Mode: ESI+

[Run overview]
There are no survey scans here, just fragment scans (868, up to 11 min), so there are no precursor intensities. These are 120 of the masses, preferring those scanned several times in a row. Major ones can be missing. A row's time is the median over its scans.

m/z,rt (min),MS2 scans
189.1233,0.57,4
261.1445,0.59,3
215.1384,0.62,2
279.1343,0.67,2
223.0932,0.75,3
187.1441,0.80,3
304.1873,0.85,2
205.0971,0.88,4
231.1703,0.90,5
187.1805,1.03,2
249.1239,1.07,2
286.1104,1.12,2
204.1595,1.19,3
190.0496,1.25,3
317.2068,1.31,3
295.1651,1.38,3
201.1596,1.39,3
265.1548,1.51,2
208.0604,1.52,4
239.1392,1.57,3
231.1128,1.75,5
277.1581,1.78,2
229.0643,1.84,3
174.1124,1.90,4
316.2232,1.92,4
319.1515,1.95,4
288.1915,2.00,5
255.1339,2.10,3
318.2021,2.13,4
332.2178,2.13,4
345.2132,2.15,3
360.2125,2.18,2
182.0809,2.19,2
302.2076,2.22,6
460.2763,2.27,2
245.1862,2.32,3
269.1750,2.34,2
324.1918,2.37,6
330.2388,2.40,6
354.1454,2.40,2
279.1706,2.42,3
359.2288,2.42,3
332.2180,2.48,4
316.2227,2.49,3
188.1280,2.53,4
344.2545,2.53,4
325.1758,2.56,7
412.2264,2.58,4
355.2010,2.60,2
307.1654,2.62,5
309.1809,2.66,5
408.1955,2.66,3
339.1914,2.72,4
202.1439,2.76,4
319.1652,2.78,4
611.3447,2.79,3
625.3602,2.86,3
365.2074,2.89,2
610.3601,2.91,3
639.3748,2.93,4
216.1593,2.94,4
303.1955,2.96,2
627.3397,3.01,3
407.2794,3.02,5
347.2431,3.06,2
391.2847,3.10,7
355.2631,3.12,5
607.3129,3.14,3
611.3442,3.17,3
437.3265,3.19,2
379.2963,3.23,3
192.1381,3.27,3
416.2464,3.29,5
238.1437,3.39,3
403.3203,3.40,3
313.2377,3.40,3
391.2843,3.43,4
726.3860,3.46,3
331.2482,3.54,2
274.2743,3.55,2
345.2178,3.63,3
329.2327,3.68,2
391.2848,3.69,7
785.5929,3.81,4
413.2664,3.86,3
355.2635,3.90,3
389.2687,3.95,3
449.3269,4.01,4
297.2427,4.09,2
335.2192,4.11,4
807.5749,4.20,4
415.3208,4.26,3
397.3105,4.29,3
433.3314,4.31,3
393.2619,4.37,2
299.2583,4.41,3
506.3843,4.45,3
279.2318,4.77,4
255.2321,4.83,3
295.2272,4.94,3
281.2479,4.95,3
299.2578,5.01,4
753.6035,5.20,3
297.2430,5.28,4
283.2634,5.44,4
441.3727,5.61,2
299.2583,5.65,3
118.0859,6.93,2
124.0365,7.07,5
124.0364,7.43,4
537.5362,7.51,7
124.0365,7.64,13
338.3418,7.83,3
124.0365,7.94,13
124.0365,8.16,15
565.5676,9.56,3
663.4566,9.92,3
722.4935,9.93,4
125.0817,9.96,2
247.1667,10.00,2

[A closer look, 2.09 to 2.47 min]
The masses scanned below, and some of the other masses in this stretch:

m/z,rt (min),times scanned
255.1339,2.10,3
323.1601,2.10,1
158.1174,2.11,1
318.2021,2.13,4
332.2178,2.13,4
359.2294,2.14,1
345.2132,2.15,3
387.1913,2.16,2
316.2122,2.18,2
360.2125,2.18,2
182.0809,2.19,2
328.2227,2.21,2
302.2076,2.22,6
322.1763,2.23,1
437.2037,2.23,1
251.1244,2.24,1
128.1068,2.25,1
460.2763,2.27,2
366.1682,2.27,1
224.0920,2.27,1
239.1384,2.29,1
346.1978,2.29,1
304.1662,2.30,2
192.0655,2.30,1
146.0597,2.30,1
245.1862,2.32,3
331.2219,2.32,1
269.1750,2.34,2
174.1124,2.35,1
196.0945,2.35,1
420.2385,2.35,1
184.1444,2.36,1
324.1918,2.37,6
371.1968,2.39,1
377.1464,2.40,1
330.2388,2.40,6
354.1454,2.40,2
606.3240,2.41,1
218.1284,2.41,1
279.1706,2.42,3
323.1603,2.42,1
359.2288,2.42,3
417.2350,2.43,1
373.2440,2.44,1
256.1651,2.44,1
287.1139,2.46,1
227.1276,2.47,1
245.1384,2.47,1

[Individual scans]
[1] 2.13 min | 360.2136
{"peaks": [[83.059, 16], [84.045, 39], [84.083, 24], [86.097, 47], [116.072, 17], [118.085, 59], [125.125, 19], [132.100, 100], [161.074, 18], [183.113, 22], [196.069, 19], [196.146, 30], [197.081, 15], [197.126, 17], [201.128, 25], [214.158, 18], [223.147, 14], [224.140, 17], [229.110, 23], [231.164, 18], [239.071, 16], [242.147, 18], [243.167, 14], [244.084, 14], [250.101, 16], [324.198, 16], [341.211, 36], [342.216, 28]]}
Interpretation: Ion formula probably C16H30N3O6+. This scan alone may not settle the call.

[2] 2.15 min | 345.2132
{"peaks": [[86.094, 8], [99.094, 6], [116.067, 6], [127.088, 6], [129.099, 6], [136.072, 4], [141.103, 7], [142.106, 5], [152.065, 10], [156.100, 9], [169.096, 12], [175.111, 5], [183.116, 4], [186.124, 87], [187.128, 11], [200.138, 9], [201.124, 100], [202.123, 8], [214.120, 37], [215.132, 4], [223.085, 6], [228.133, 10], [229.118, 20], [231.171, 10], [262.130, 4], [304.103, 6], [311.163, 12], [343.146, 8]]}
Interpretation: C15H29N4O5+; most likely C15H28N4O5 as [M+H]+. No structure assigned. This scan alone may not settle the call. (p = 0.73).
Structure candidates for C15H28N4O5 [M+H]+, most likely first:
- Asn-Ile-Val, CCC(C)C(NC(=O)C(N)CC(N)=O)C(=O)NC(C(=O)O)C(C)C, p=0.23
- Leu-Asn-Val, CC(C)CC(N)C(=O)NC(CC(N)=O)C(=O)NC(C(=O)O)C(C)C, p=0.08
- Ile-Asn-Val, CCC(C)C(N)C(=O)NC(CC(N)=O)C(=O)NC(C(=O)O)C(C)C, p=0.05
- Asn-Leu-Val, CC(C)CC(NC(=O)C(N)CC(N)=O)C(=O)NC(C(=O)O)C(C)C, p=0.03
- CCCC(NC(=O)C(NC(=O)C(N)CC(N)=O)C(C)CC)C(=O)O (in silico), p=0.03
- something else, p=0.58

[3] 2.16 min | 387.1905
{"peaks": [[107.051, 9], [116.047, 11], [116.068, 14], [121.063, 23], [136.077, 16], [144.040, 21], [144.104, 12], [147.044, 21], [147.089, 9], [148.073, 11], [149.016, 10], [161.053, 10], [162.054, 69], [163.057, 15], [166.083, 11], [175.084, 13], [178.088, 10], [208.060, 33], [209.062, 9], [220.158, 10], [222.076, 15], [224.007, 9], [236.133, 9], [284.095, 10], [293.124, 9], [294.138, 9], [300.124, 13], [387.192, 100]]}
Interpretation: Unassigned.

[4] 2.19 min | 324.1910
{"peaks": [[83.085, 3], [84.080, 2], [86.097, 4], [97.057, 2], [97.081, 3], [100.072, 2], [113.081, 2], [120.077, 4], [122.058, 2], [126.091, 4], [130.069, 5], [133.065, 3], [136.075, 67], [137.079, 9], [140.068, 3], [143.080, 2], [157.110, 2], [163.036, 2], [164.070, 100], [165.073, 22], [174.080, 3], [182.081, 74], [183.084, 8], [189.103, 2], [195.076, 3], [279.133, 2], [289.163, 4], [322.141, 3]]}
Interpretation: Assigned product ions: 182.081 C9H12NO3+, 164.070 C9H10NO2+, 136.075 C8H10NO+, 126.091 C7H12NO+, 86.097 C5H12N+. Ion formula probably C16H26N3O4+. (p = 0.76)

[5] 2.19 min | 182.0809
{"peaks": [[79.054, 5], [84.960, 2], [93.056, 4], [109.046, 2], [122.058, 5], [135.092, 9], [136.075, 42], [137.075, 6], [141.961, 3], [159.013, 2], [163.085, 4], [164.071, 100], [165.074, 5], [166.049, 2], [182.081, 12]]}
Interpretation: Ion formula probably C9H12NO3+. This spectrum alone may not be enough to confirm it. (p = 0.84)

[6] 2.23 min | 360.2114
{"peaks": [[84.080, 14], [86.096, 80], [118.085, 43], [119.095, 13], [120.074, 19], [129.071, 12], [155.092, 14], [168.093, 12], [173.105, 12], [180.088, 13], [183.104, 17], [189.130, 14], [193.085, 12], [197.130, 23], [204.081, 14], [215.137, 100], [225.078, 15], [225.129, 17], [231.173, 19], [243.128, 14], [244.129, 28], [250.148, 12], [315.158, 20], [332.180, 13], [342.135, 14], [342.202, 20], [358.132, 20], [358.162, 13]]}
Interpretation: Ion formula probably C16H30N3O6+. This scan alone may not settle the call.

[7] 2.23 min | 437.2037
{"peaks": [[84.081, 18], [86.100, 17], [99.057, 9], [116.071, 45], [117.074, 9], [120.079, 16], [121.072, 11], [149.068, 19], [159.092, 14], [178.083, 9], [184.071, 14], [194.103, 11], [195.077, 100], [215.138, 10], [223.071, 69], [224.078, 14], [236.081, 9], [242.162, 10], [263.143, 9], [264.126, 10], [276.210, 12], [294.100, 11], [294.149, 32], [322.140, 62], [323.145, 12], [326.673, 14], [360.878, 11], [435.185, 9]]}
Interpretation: Small ions: 159.092 C10H11N2+, 116.071 C5H10NO2+, 84.081 C5H10N+.

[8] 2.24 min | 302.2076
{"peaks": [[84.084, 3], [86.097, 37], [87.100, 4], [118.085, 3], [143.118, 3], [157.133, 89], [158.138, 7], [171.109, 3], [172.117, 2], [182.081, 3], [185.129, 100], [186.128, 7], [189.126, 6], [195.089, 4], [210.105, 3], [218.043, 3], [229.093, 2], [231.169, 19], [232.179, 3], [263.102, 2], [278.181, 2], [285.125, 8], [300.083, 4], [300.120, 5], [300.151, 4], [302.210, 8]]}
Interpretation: Peaks explained: 185.129 C9H17N2O2+, 157.133 C8H17N2O+, 86.097 C5H12N+. C14H28N3O4+; most likely C14H27N3O4 as [M+H]+. No structure assigned. (p = 0.96).
Structure candidates for C14H27N3O4 [M+H]+, most likely first:
- Ala-Ile-Val, CCC(C)C(NC(=O)C(C)N)C(=O)NC(C(=O)O)C(C)C, p=0.07
- Ala-Leu-Val, CC(C)CC(NC(=O)C(C)N)C(=O)NC(C(=O)O)C(C)C, p=0.05
- something else, p=0.88

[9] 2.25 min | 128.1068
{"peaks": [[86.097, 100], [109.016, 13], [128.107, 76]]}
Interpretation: The ion is C7H14NO+. May be an in-source fragment. (p = 0.96)

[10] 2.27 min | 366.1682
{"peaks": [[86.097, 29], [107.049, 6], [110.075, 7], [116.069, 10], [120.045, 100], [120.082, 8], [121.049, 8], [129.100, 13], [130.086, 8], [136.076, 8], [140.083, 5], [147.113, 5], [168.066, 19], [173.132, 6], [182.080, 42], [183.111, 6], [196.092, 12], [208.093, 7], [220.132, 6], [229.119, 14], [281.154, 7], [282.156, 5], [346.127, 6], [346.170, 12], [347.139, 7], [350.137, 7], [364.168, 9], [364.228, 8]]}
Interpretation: Small ions: 168.066 C8H10NO3+, 136.076 C8H10NO+, 130.086 C6H12NO2+, 107.049 C7H7O+, 86.097 C5H12N+.

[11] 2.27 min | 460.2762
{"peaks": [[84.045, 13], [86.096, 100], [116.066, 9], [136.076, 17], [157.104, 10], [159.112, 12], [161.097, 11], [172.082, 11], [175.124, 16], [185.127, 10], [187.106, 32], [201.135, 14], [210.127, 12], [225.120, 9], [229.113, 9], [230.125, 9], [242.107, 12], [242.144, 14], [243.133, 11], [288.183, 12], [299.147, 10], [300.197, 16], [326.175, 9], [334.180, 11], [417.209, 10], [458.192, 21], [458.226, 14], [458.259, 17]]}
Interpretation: Small ions: 136.076 C8H10NO+, 86.096 C5H12N+.

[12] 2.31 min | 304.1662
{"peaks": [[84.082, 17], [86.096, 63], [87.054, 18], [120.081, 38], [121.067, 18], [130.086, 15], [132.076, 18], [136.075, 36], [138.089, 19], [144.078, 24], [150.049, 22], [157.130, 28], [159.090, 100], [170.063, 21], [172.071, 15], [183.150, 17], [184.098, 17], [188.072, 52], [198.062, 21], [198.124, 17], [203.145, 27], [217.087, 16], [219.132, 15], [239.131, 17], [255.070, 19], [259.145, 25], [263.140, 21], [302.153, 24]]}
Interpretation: Ion formula probably C16H22N3O3+. This scan alone may not settle the call.

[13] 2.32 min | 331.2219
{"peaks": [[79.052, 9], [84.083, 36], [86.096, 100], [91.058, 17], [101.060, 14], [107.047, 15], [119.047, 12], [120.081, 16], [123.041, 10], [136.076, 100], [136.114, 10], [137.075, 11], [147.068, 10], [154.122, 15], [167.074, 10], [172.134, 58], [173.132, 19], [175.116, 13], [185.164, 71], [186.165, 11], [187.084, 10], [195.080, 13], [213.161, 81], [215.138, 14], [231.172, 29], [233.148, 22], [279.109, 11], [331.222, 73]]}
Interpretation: Ion formula probably C16H31N2O5+. This spectrum alone may not be enough to confirm it. (p = 0.79).
Structure candidates for C16H30N2O5 [M+H]+, most likely first:
- NC(CCCCNC(=O)CCCCCCCCC(=O)O)C(=O)O (in silico), p=0.08
- NCCCCC(NC(=O)CCCCCCCCC(=O)O)C(=O)O (in silico), p=0.05
- something else, p=0.87

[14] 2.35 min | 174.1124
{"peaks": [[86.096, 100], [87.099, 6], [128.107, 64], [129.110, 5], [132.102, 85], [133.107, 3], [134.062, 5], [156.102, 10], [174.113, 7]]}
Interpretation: Assigned product ions: 132.102 C6H14NO2+, 128.107 C7H14NO+, 86.096 C5H12N+. Putatively N-acetyl-l-leucine (C8H15NO3, [M+H]+): CC(C)CC(NC(C)=O)C(=O)O Isomers are not excluded. Belongs to Carboxylic acids and derivatives.

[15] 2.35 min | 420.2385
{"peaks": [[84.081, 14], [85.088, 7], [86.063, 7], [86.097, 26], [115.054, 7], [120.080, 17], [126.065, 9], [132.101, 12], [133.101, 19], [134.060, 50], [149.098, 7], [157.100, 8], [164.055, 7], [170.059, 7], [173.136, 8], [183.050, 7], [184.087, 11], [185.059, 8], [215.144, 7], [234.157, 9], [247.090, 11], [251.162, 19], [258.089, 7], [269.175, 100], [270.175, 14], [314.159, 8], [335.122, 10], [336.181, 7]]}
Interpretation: Small ions: 133.101 C10H13+, 115.054 C9H7+, 84.081 C5H10N+.

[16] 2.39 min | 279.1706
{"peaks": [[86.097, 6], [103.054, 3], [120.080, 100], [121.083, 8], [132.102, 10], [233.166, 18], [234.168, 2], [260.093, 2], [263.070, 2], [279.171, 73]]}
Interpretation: Losses: CH2O2 (formic acid (or H2O + CO)) to 233.166. Marker ions: 120.080 phenylalanine immonium, 86.097 leucine/isoleucine immonium. Neutral formula C15H22N2O3 ([M+H]+); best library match H-Phe-Leu-OH, SMILES CC(C)CC(NC(=O)C(N)Cc1ccccc1)C(=O)O. The isomer Phenylalanylisoleucine (CCC(C)C(NC(=O)C(N)Cc1ccccc1)C(=O)O) fits about as well. (Organic acids and derivatives / Carboxylic acids and derivatives)

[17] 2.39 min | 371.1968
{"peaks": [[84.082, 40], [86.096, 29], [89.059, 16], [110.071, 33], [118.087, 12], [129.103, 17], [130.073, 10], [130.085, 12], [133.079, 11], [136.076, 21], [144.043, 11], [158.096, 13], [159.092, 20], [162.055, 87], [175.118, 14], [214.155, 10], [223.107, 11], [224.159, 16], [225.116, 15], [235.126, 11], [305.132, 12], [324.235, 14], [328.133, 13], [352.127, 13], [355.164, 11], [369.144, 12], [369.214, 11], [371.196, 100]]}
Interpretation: Assigned ions: 162.055 C9H8NO2+, 136.076 C8H10NO+, 86.096 C5H12N+. Ion formula probably C21H27N2O4+. (p = 0.53)

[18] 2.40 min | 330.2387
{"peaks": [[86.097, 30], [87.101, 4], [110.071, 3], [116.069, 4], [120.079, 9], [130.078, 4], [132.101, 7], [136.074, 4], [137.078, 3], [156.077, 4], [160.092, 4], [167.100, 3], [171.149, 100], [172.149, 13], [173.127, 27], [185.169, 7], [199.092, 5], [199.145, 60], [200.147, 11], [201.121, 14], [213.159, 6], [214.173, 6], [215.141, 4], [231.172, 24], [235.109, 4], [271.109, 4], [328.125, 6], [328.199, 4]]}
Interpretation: Fragments: 199.145 C10H19N2O2+, 171.149 C9H19N2O+, 86.097 C5H12N+. C16H32N3O4+; most likely C16H31N3O4 as [M+H]+. No structure assigned. (p = 0.96).
Structure candidates for C16H31N3O4 [M+H]+, most likely first:
- Val-Val-Ile, CCC(C)C(NC(=O)C(NC(=O)C(N)C(C)C)C(C)C)C(=O)O, p=0.16
- Val-Val-Leu, CC(C)CC(NC(=O)C(NC(=O)C(N)C(C)C)C(C)C)C(=O)O, p=0.12
- something else, p=0.72

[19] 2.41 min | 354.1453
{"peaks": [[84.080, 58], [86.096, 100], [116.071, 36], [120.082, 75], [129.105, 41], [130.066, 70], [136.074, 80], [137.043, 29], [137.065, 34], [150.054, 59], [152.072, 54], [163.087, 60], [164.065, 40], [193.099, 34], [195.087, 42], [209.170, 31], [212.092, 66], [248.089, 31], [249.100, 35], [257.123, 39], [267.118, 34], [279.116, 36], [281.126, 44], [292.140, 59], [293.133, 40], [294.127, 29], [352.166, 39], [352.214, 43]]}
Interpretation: Small ions: 130.066 C9H8N+, 86.096 C5H12N+.

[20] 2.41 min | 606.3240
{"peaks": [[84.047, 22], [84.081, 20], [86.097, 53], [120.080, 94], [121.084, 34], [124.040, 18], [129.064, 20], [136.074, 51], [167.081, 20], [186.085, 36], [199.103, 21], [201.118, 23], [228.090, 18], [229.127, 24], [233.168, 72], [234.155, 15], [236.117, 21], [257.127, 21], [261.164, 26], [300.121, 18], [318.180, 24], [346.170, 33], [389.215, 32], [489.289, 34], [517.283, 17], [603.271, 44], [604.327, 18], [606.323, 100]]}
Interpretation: Assigned ions: 120.080 C8H10N+, 86.097 C5H12N+. Ion formula probably C28H44N7O8+. (p = 0.63)

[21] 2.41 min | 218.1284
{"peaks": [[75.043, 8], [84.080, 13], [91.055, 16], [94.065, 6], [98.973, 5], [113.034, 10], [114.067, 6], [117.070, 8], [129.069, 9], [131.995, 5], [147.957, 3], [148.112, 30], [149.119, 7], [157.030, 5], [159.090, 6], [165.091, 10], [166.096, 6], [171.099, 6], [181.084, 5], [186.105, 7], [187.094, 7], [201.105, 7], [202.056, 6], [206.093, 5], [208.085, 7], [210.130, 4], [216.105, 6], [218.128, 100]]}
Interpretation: C12H16N3O+; most likely C12H15N3O as [M+H]+. No structure assigned. (p = 0.71)

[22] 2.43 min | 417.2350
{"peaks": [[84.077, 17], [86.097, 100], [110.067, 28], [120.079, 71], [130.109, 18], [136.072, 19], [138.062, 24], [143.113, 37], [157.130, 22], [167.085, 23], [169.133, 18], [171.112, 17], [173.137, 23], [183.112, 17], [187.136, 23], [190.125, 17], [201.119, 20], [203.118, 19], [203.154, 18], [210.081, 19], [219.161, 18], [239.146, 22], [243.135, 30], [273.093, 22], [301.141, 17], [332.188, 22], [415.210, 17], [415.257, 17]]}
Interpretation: Ion formula probably C18H33N4O7+. This spectrum alone may not be enough to confirm it.

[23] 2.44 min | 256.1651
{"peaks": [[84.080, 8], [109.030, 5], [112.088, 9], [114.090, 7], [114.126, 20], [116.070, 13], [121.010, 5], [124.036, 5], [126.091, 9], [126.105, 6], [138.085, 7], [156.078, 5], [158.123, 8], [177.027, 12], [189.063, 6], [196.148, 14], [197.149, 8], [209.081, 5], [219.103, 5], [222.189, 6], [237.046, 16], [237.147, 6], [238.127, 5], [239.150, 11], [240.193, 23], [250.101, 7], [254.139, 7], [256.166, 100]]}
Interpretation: Small ions: 126.091 C7H12NO+, 116.070 C5H10NO2+, 84.080 C5H10N+.

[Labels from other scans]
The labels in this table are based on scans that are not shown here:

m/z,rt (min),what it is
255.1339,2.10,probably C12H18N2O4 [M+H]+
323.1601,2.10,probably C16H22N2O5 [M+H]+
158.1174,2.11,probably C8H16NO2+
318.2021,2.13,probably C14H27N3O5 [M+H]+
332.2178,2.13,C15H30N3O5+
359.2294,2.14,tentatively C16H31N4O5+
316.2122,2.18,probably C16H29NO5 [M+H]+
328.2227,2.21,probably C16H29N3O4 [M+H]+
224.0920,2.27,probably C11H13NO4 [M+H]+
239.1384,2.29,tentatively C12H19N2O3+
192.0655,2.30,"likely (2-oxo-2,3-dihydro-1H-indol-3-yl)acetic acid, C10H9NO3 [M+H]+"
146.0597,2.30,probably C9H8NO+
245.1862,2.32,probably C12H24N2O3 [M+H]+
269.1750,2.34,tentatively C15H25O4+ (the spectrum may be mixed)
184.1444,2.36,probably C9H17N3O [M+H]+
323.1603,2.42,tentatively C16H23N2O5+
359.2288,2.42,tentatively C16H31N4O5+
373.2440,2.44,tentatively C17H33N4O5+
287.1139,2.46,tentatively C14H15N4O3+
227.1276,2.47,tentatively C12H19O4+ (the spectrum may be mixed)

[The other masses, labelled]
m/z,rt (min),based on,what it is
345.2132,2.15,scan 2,probably C15H28N4O5 [M+H]+
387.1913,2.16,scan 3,unassigned
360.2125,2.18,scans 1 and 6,tentatively C16H30N3O6+
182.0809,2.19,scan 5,tentatively C9H12NO3+
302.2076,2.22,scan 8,probably C14H27N3O4 [M+H]+
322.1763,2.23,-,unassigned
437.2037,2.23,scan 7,unassigned
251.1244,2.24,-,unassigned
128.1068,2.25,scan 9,probably C7H14NO+
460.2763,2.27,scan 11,unassigned
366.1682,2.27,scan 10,unassigned
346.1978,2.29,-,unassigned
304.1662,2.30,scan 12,tentatively C16H22N3O3+
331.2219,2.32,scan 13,tentatively C16H31N2O5+
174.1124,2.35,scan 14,"putatively N-acetyl-l-leucine or an isomer, C8H15NO3 [M+H]+"
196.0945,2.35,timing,probably [M+Na]+ of the molecule that gives 174.1124 (putatively N-acetyl-l-leucine or an isomer)
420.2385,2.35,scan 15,unassigned
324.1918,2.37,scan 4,tentatively C16H26N3O4+
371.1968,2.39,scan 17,tentatively C21H27N2O4+
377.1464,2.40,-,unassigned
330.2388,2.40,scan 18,probably C16H31N3O4 [M+H]+
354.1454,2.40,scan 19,unassigned
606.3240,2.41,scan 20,tentatively C28H44N7O8+
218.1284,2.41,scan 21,probably C12H15N3O [M+H]+
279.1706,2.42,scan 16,"putatively H-Phe-Leu-OH or an isomer, C15H22N2O3 [M+H]+"
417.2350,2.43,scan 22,tentatively C18H33N4O7+
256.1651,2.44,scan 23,unassigned
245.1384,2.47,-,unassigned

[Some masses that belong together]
- At 2.35 min, 2 masses probably come from one molecule, putatively N-acetyl-l-leucine or an isomer (C8H15NO3): 174.1124 [M+H]+ and 196.0945 [M+Na]+.